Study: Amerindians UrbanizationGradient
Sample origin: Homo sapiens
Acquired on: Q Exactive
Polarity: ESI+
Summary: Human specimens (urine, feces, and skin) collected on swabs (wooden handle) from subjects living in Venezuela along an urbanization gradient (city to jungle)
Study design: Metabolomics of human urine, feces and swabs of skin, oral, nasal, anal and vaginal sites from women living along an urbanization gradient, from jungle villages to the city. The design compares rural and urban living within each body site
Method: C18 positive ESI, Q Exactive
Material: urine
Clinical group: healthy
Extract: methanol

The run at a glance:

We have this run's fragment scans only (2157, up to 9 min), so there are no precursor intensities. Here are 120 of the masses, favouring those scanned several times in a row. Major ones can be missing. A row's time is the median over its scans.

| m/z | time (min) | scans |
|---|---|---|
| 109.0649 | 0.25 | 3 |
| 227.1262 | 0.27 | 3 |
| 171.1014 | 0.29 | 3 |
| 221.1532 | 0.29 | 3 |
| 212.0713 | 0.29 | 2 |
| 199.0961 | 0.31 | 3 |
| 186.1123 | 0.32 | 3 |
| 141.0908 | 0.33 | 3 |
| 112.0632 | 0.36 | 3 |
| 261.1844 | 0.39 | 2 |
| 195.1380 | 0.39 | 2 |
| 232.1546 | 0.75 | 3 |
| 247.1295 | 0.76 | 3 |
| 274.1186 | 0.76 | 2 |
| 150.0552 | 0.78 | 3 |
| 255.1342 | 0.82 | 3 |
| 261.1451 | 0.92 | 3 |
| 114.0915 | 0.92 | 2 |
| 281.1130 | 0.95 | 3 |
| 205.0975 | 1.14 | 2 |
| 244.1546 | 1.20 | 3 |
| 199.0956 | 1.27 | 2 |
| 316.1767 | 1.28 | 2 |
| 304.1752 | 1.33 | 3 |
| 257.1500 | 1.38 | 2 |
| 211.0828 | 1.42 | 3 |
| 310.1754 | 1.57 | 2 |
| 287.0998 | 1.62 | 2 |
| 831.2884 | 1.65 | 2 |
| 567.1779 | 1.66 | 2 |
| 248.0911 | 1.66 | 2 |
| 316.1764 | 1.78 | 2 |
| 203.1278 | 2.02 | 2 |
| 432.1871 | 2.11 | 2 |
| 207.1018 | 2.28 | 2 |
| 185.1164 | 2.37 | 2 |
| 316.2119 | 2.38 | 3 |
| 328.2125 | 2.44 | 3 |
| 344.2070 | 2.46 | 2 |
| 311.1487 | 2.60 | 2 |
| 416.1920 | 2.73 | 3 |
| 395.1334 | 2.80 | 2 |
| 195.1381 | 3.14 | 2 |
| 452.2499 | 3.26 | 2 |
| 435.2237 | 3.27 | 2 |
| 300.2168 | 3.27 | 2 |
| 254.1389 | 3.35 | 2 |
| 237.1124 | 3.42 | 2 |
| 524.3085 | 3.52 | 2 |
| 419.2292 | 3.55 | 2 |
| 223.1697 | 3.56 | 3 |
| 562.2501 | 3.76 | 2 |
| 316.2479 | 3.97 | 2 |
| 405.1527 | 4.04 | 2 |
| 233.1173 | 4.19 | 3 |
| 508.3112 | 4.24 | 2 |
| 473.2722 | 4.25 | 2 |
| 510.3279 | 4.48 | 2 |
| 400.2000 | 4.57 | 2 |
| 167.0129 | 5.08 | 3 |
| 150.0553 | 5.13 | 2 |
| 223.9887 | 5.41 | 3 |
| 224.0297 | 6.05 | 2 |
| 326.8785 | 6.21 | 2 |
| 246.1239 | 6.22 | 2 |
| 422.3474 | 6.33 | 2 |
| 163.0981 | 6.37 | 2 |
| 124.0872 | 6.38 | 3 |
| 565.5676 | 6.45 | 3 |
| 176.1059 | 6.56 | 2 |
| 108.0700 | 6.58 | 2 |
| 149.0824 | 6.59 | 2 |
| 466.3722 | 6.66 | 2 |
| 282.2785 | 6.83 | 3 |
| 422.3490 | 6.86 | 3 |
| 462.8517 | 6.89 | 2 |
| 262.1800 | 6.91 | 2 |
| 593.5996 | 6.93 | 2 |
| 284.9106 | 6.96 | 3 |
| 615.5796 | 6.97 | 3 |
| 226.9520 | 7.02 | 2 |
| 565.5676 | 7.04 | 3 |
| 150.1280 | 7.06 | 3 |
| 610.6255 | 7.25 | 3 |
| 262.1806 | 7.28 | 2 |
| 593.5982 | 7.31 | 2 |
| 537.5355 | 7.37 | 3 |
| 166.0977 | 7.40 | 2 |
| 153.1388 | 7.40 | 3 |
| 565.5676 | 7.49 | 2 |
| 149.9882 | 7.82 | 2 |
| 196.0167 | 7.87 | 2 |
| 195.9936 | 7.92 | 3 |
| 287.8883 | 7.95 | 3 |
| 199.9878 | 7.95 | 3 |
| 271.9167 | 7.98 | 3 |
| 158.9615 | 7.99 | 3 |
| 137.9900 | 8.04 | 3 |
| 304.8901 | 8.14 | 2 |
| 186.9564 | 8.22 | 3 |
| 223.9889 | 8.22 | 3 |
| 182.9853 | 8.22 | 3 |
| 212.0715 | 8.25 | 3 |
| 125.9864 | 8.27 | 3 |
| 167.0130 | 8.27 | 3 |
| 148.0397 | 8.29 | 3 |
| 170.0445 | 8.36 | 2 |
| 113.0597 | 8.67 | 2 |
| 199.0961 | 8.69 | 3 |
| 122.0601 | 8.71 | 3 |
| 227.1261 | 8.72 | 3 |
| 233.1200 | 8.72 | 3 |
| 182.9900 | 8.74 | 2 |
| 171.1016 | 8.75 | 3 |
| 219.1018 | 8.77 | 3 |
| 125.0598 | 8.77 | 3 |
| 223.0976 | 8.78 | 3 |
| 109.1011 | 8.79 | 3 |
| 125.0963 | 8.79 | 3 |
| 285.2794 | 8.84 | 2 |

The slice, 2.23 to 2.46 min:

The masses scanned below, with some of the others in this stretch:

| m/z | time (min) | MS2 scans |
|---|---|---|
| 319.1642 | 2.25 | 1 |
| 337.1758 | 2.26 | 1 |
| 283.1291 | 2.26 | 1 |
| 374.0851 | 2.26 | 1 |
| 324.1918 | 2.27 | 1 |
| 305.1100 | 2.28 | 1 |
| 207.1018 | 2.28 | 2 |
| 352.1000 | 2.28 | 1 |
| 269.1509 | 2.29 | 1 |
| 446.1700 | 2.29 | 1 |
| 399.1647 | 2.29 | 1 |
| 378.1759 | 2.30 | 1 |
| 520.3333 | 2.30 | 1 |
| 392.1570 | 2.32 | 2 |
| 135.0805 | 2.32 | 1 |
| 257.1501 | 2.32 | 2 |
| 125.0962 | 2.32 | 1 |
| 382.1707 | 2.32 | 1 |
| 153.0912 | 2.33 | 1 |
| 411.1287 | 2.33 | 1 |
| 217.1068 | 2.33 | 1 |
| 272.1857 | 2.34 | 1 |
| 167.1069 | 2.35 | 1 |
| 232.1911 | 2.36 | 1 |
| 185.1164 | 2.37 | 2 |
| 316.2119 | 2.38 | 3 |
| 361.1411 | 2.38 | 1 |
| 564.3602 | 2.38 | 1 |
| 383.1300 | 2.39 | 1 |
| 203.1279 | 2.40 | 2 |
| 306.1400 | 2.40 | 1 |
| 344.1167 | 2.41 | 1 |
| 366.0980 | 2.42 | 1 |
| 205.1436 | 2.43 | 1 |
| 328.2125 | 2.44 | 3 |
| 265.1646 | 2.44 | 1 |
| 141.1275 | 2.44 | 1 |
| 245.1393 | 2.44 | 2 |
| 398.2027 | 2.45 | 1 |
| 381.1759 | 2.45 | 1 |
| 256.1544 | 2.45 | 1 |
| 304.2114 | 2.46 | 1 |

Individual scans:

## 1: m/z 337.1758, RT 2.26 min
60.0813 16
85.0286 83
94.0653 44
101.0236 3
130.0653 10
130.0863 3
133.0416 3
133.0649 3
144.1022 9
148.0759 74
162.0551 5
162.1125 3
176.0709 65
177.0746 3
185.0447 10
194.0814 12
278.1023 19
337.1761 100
Likely formula C17H24N2O5 ([M+H]+, ion C17H25N2O5+). Confidence 0.90.
Chance of each structure for C17H24N2O5 [M+H]+: C[N+](C)(C)CC(CC(=O)[O-])OC(=O)CCC(=O)Nc1ccccc1 (in silico): 22%; something else: 78%
Assigned peaks: m/z 337.1761 precursor; m/z 278.1023 C14H16NO5+ (loss of C3H9N); m/z 194.0814 C10H12NO3+; m/z 185.0447 C8H9O5+; m/z 176.0709 C10H10NO2+; m/z 162.0551 C9H8NO2+; m/z 148.0759 C9H10NO+; m/z 144.1022 C7H14NO2+; m/z 133.0649 C9H9O+; m/z 130.0653 C9H8N+; m/z 94.0653 C6H8N+; m/z 85.0286 C4H5O2+; m/z 60.0813 C3H10N+

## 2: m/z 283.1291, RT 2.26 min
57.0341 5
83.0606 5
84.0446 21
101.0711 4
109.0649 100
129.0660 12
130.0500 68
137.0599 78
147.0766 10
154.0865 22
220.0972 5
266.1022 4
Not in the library, but it fragments like a known compound (CC=CC=CC(=O)NC(CCC(N)=O)C(=O)O) offset by +42.0106 = +C2H2O. So [M+H]+ of C13H18N2O5. Treat the relationship as a lead only.
Assigned peaks: m/z 266.1022 C13H16NO5+ (loss of NH3); m/z 154.0865 C8H12NO2+; m/z 147.0766 C5H11N2O3+; m/z 137.0599 C8H9O2+; m/z 130.0500 C5H8NO3+; m/z 129.0660 C5H9N2O2+; m/z 109.0649 C7H9O+; m/z 101.0711 C4H9N2O+; m/z 84.0446 C4H6NO+; m/z 83.0606 C4H7N2+; m/z 57.0341 C3H5O+

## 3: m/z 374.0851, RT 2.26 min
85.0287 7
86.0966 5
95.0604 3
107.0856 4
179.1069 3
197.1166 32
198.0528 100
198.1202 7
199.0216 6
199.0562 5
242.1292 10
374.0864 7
Precursor loses C6H8O6 to 198.0528. Small ions: 85.0287 C4H5O2+. Formula: undetermined. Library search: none.

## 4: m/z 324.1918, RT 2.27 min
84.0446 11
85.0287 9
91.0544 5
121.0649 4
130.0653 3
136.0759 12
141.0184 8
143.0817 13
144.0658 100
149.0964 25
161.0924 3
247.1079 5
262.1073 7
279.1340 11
Ion formula probably C16H26N3O4+. A better scan would help confirm this. Confidence 0.82.
Assigned peaks: m/z 279.1340 C14H19N2O4+ (loss of C2H7N); m/z 247.1079 C13H15N2O3+; m/z 149.0964 C10H13O+; m/z 144.0658 C6H10NO3+; m/z 143.0817 C6H11N2O2+; m/z 141.0184 C6H5O4+; m/z 136.0759 C8H10NO+; m/z 91.0544 C7H7+; m/z 85.0287 C4H5O2+; m/z 84.0446 C4H6NO+

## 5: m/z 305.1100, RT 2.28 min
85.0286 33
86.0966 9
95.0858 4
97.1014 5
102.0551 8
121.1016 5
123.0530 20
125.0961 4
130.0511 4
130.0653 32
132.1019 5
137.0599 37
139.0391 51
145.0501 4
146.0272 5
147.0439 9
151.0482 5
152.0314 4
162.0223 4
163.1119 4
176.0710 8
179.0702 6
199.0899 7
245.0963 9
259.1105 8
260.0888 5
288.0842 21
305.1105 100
Comes out with scan 2, and together they fit one molecule, C13H18N2O5, as [M+H]+ there and [M+Na]+ here. From this scan alone: Precursor loses NH3 to 288.0842. Small ions: 130.0653 C9H8N+, 121.1016 C9H13+, 102.0551 C4H8NO2+, 97.1014 C7H13+, 95.0858 C7H11+, 86.0966 C5H12N+, 85.0286 C4H5O2+. Formula: undetermined. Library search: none.

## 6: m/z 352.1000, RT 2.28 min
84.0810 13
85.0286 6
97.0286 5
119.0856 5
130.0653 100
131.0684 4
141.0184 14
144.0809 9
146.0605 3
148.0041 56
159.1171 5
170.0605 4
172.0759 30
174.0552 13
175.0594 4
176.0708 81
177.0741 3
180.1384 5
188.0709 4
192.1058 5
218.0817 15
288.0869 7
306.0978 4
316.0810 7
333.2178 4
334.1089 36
Small ions: 144.0809 C10H10N+, 130.0653 C9H8N+, 119.0856 C9H11+, 85.0286 C4H5O2+, 84.0810 C5H10N+. Candidate ion formulas, none certain: C20H18NO3S+, score 0.47; C14H19NNaO8+, score 0.24. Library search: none.

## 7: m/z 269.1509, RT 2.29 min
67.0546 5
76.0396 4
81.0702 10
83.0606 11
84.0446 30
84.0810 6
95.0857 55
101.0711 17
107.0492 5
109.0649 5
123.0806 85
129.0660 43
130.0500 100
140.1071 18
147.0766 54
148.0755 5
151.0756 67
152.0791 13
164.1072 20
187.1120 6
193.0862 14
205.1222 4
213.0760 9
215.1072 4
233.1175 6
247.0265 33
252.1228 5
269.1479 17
Level 3: related to the [M+H]+ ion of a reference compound, CC=CC=CC(=O)NC(CCC(N)=O)C(=O)O, with +C2H4 (+28.0313 Da). Ion C13H21N2O4+, neutral C13H20N2O4. The scaffold is a hypothesis.
Assigned peaks: m/z 269.1479 precursor; m/z 252.1228 C13H18NO4+ (loss of NH3); m/z 151.0756 C9H11O2+; m/z 147.0766 C5H11N2O3+; m/z 140.1071 C8H14NO+; m/z 130.0500 C5H8NO3+; m/z 129.0660 C5H9N2O2+; m/z 123.0806 C8H11O+; m/z 109.0649 C7H9O+; m/z 101.0711 C4H9N2O+; m/z 95.0857 C7H11+; m/z 84.0446 C4H6NO+; m/z 83.0606 C4H7N2+; m/z 81.0702 C6H9+; m/z 67.0546 C5H7+

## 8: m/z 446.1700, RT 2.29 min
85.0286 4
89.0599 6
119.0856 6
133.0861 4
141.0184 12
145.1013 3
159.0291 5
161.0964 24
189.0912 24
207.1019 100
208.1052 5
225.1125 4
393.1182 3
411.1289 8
Ion formula probably C23H25N3NaO5+. Another ion of the same compound would help confirm this. Confidence 0.52.
Assigned peaks: m/z 225.1125 C12H17O4+; m/z 207.1019 C12H15O3+; m/z 189.0912 C12H13O2+; m/z 161.0964 C11H13O+; m/z 159.0291 C6H7O5+; m/z 141.0184 C6H5O4+; m/z 119.0856 C9H11+; m/z 85.0286 C4H5O2+

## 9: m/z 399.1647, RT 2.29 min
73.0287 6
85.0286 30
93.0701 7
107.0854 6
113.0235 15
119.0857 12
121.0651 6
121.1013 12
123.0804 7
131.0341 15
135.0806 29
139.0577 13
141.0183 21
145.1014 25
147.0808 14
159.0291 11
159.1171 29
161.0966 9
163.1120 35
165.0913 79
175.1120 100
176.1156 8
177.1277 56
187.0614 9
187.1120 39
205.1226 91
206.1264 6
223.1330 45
Ion formula probably C19H27O9+. Confidence 0.52.
Assigned peaks: m/z 223.1330 C13H19O3+; m/z 205.1226 C13H17O2+; m/z 187.1120 C13H15O+; m/z 187.0614 C8H11O5+; m/z 177.1277 C12H17O+; m/z 175.1120 C12H15O+; m/z 165.0913 C10H13O2+; m/z 163.1120 C11H15O+; m/z 161.0966 C11H13O+; m/z 159.1171 C12H15+; m/z 159.0291 C6H7O5+; m/z 147.0808 C10H11O+; m/z 145.1014 C11H13+; m/z 141.0183 C6H5O4+; m/z 135.0806 C9H11O+; m/z 131.0341 C5H7O4+; m/z 123.0804 C8H11O+; m/z 121.1013 C9H13+; m/z 121.0651 C8H9O+; m/z 119.0857 C9H11+; m/z 113.0235 C5H5O3+; m/z 107.0854 C8H11+; m/z 93.0701 C7H9+; m/z 85.0286 C4H5O2+; m/z 73.0287 C3H5O2+

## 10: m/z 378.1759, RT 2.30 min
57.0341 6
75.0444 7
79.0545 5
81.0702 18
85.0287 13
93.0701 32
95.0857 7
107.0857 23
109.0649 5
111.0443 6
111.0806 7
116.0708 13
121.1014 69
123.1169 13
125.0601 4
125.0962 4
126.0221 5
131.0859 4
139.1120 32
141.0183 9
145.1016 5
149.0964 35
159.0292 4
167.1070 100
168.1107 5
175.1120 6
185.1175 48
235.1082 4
Composition C16H28NO9+; not identified further. Confidence 1.00.
Assigned peaks: m/z 185.1175 C10H17O3+; m/z 175.1120 C12H15O+; m/z 167.1070 C10H15O2+; m/z 149.0964 C10H13O+; m/z 145.1016 C11H13+; m/z 141.0183 C6H5O4+; m/z 139.1120 C9H15O+; m/z 131.0859 C10H11+; m/z 125.0962 C8H13O+; m/z 125.0601 C7H9O2+; m/z 123.1169 C9H15+; m/z 121.1014 C9H13+; m/z 111.0806 C7H11O+; m/z 111.0443 C6H7O2+; m/z 109.0649 C7H9O+; m/z 107.0857 C8H11+; m/z 95.0857 C7H11+; m/z 93.0701 C7H9+; m/z 85.0287 C4H5O2+; m/z 81.0702 C6H9+; m/z 79.0545 C6H7+; m/z 75.0444 C3H7O2+; m/z 57.0341 C3H5O+

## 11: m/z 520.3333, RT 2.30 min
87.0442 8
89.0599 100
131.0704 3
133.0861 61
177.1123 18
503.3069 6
C22H46O12, seen as [M+NH4]+. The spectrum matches undecaethylene glycol, C(COCCOCCOCCOCCOCCOCCO)OCCOCCOCCOCCO (MSI level 2). A positional isomer or stereoisomer could give the same spectrum.
Assigned peaks: m/z 503.3069 C22H47O12+ (loss of NH3); m/z 177.1123 C8H17O4+ from *CCOCCOCCOCCO; m/z 133.0861 C6H13O3+ from *CCOCCOCCO; m/z 131.0704 C6H11O3+; m/z 89.0599 C4H9O2+ from *CCOCCO; m/z 87.0442 C4H7O2+

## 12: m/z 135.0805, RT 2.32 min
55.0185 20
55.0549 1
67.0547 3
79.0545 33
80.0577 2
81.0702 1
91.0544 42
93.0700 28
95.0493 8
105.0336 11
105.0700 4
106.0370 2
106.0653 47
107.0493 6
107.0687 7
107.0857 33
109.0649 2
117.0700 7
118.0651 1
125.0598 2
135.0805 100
Composition C9H11O+; not identified further. Confidence 1.00.
Assigned peaks: m/z 135.0805 precursor; m/z 117.0700 C9H9+ (loss of H2O); m/z 109.0649 C7H9O+ (loss of C2H2); m/z 107.0857 C8H11+ (loss of CO); m/z 107.0493 C7H7O+ (loss of C2H4); m/z 105.0700 C8H9+ (loss of CH2O); m/z 105.0336 C7H5O+ (loss of C2H6); m/z 95.0493 C6H7O+ (loss of C3H4); m/z 93.0700 C7H9+ (loss of C2H2O); m/z 91.0544 C7H7+ (loss of C2H4O); m/z 79.0545 C6H7+ (loss of C3H4O); m/z 67.0547 C5H7+ (loss of C4H4O); m/z 55.0185 C3H3O+ (loss of C6H8)

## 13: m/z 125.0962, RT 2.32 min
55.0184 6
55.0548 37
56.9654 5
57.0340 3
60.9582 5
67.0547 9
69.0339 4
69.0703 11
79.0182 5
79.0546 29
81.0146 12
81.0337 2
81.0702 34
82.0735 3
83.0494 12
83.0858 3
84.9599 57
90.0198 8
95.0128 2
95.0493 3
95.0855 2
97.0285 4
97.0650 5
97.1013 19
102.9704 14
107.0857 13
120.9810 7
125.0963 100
Composition C8H13O+; not identified further. Confidence 1.00.
Assigned peaks: m/z 125.0963 precursor; m/z 107.0857 C8H11+ (loss of H2O); m/z 97.1013 C7H13+ (loss of CO); m/z 97.0650 C6H9O+ (loss of C2H4); m/z 95.0493 C6H7O+ (loss of C2H6); m/z 83.0858 C6H11+ (loss of C2H2O); m/z 83.0494 C5H7O+ (loss of C3H6); m/z 81.0702 C6H9+ (loss of C2H4O); m/z 79.0546 C6H7+ (loss of C2H6O); m/z 69.0703 C5H9+ (loss of C3H4O); m/z 69.0339 C4H5O+ (loss of C4H8); m/z 67.0547 C5H7+ (loss of C3H6O); m/z 57.0340 C3H5O+ (loss of C5H8); m/z 55.0548 C4H7+ (loss of C4H6O); m/z 55.0184 C3H3O+ (loss of C5H10)

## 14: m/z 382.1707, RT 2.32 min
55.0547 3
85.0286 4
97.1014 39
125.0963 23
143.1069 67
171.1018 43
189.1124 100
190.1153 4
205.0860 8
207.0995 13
Likely formula C15H24O10 ([M+NH4]+, ion C15H28NO10+). Confidence 0.97.
Assigned peaks: m/z 205.0860 C12H13O3+; m/z 189.1124 C9H17O4+; m/z 171.1018 C9H15O3+; m/z 143.1069 C8H15O2+; m/z 125.0963 C8H13O+; m/z 97.1014 C7H13+

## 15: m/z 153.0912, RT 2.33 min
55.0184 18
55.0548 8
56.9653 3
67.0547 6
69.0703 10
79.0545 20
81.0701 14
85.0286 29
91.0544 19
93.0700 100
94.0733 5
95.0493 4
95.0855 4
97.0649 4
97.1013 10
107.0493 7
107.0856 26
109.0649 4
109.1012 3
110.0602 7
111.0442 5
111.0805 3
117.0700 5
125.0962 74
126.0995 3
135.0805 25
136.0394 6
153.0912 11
Composition C9H13O2+; not identified further. Confidence 1.00.
Assigned peaks: m/z 153.0912 precursor; m/z 135.0805 C9H11O+ (loss of H2O); m/z 125.0962 C8H13O+ (loss of CO); m/z 117.0700 C9H9+ (loss of 2 H2O); m/z 111.0442 C6H7O2+ (loss of C3H6); m/z 109.0649 C7H9O+ (loss of C2H4O); m/z 107.0856 C8H11+ (loss of CH2O2); m/z 107.0493 C7H7O+ (loss of C2H6O); m/z 97.1013 C7H13+ (loss of C2O2); m/z 95.0493 C6H7O+ (loss of C3H6O); m/z 93.0700 C7H9+ (loss of C2H4O2); m/z 91.0544 C7H7+ (loss of C2H6O2); m/z 85.0286 C4H5O2+ (loss of C5H8); m/z 81.0701 C6H9+ (loss of C3H4O2); m/z 79.0545 C6H7+ (loss of C3H6O2); m/z 69.0703 C5H9+ (loss of C4H4O2); m/z 67.0547 C5H7+ (loss of C4H6O2); m/z 55.0548 C4H7+ (loss of C5H6O2); m/z 55.0184 C3H3O+ (loss of C6H10O)

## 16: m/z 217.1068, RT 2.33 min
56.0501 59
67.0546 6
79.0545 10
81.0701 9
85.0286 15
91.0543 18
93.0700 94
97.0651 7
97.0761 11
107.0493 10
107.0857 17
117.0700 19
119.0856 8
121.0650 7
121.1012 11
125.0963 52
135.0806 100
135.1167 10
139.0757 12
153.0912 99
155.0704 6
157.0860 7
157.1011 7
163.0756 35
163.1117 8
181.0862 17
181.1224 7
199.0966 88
Likely formula C10H16O5 ([M+H]+, ion C10H17O5+). Confidence 0.94.
Assigned peaks: m/z 199.0966 C10H15O4+ (loss of H2O); m/z 181.0862 C10H13O3+ (loss of 2 H2O); m/z 163.0756 C10H11O2+ (loss of 3 H2O); m/z 157.0860 C8H13O3+ (loss of C2H4O2); m/z 155.0704 C8H11O3+ (loss of C2H6O2); m/z 153.0912 C9H13O2+ (loss of CH2O2 + H2O); m/z 139.0757 C8H11O2+ (loss of C2H6O3); m/z 135.0806 C9H11O+; m/z 125.0963 C8H13O+ (loss of C2H4O4); m/z 121.1012 C9H13+ (loss of CH4O5); m/z 121.0650 C8H9O+; m/z 119.0856 C9H11+; m/z 117.0700 C9H9+; m/z 107.0857 C8H11+; m/z 107.0493 C7H7O+; m/z 97.0651 C6H9O+; m/z 93.0700 C7H9+; m/z 91.0543 C7H7+; m/z 85.0286 C4H5O2+; m/z 81.0701 C6H9+; m/z 79.0545 C6H7+; m/z 67.0546 C5H7+

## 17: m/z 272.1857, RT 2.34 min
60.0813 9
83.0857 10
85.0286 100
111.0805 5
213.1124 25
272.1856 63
Lipid: CAR 7:1 (C14H25NO4, [M+H]+).
Assigned peaks: m/z 272.1856 precursor; m/z 213.1124 C11H17O4+ (loss of C3H9N); m/z 111.0805 C7H11O+; m/z 85.0286 C4H5O2+; m/z 83.0857 C6H11+; m/z 60.0813 C3H10N+

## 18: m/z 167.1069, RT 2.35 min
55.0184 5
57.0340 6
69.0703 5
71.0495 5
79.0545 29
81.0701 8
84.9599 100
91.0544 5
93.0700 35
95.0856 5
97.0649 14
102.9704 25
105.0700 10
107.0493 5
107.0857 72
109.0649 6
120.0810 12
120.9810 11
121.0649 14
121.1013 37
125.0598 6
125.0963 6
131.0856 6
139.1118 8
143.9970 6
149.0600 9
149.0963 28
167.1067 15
Precursor loses H2O to 149.0963, CH2O2 to 121.1013, C2H6O to 121.0649, C2H4O2 to 107.0857. Small ions: 121.1013 C9H13+, 120.0810 C8H10N+, 107.0857 C8H11+, 105.0700 C8H9+, 93.0700 C7H9+, 91.0544 C7H7+, 81.0701 C6H9+, 79.0545 C6H7+, 69.0703 C5H9+, 57.0340 C3H5O+, 55.0184 C3H3O+. Formula: undetermined. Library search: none.

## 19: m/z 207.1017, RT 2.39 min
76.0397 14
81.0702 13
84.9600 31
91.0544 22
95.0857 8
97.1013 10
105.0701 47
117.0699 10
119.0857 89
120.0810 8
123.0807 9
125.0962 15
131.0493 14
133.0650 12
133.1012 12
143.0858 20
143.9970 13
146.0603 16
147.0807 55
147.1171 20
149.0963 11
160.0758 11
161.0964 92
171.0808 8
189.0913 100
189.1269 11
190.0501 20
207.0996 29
Composition C12H15O3+; not identified further. Confidence 1.00.
Assigned peaks: m/z 207.0996 precursor; m/z 189.0913 C12H13O2+ (loss of H2O); m/z 171.0808 C12H11O+ (loss of 2 H2O); m/z 161.0964 C11H13O+ (loss of CH2O2); m/z 149.0963 C10H13O+ (loss of C2H2O2); m/z 147.0807 C10H11O+ (loss of C2H4O2); m/z 143.0858 C11H11+ (loss of CH2O2 + H2O); m/z 133.1012 C10H13+ (loss of C2H2O3); m/z 133.0650 C9H9O+ (loss of C3H6O2); m/z 131.0493 C9H7O+ (loss of C3H8O2); m/z 125.0962 C8H13O+ (loss of C4H2O2); m/z 123.0807 C8H11O+ (loss of C4H4O2); m/z 119.0857 C9H11+ (loss of C3H4O3); m/z 117.0699 C9H9+ (loss of C3H6O3); m/z 105.0701 C8H9+; m/z 95.0857 C7H11+; m/z 91.0544 C7H7+; m/z 81.0702 C6H9+

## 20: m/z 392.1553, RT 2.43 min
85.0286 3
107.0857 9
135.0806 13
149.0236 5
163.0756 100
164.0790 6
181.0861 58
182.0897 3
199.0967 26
Likely formula C16H22O10 ([M+NH4]+, ion C16H26NO10+). Confidence 0.99.
Chance of each structure for C16H22O10 [M+NH4]+: CC(=CC1C(C(=O)OC2OC(C(=O)O)C(O)C(O)C2O)C1(C)C)C(=O)O: 13%; something else: 87%
Assigned peaks: m/z 199.0967 C10H15O4+; m/z 181.0861 C10H13O3+; m/z 163.0756 C10H11O2+; m/z 149.0236 C8H5O3+; m/z 135.0806 C9H11O+; m/z 107.0857 C8H11+

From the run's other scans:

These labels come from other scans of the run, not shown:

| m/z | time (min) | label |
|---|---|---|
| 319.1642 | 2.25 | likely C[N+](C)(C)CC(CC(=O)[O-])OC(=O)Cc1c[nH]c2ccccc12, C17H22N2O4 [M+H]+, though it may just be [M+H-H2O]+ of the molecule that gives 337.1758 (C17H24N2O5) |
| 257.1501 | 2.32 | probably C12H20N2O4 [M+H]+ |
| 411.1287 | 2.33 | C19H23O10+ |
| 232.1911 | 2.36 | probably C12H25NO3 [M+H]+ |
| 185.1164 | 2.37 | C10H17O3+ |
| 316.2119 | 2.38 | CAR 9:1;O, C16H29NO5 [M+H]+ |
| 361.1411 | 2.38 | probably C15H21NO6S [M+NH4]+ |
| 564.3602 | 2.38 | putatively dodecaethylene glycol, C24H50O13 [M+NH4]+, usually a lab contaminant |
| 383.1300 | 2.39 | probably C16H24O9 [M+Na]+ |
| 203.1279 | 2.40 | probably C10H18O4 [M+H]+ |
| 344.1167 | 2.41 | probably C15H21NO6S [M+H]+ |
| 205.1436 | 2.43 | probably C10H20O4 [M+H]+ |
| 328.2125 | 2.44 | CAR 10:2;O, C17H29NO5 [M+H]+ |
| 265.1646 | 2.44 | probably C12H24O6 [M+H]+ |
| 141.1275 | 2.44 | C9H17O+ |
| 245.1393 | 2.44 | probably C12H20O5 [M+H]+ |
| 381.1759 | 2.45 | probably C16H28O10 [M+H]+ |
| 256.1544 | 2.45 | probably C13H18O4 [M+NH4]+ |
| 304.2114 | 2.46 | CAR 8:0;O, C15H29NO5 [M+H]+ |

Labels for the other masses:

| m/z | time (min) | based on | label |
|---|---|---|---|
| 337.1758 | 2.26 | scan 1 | probably C17H24N2O5 [M+H]+ |
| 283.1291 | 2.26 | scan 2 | probably C13H18N2O5 [M+H]+ |
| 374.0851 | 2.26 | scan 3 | no label |
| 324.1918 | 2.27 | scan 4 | tentatively C16H26N3O4+ |
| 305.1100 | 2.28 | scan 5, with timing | probably [M+Na]+ of the molecule that gives 283.1291 (C13H18N2O5) |
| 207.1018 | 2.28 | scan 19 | C12H15O3+ |
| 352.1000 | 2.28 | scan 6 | no label |
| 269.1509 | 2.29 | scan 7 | probably C13H20N2O4 [M+H]+ |
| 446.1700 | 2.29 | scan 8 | tentatively C23H25N3NaO5+ |
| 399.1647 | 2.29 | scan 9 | tentatively C19H27O9+ |
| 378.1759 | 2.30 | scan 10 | C16H28NO9+ |
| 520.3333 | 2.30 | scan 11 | putatively undecaethylene glycol, C22H46O12 [M+NH4]+, usually a lab contaminant |
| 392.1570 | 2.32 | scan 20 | probably C16H22O10 [M+NH4]+ |
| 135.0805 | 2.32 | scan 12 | C9H11O+ |
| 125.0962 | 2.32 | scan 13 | C8H13O+ |
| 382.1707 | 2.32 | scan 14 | probably C15H24O10 [M+NH4]+ |
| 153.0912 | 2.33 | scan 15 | C9H13O2+ |
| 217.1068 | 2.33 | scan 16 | probably C10H16O5 [M+H]+ |
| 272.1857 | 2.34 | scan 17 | CAR 7:1, C14H25NO4 [M+H]+ |
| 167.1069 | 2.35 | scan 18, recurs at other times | no label (perhaps background, or a peak's tail) |
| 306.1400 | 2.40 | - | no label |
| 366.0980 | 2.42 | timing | probably [M+Na]+ of the molecule that gives 344.1167 (C15H21NO6S) |
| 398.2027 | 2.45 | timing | probably [M+NH4]+ of the molecule that gives 381.1759 (C16H28O10) |

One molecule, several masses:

- At 2.26 min, 2 masses probably come from one molecule, C13H18N2O5: 283.1291 [M+H]+ and 305.1100 [M+Na]+.
- At 2.41 min, 2 masses probably come from one molecule, C15H21NO6S: 344.1167 [M+H]+ and 366.0980 [M+Na]+.
- At 2.45 min, 2 masses probably come from one molecule, C16H28O10: 381.1759 [M+H]+ and 398.2027 [M+NH4]+.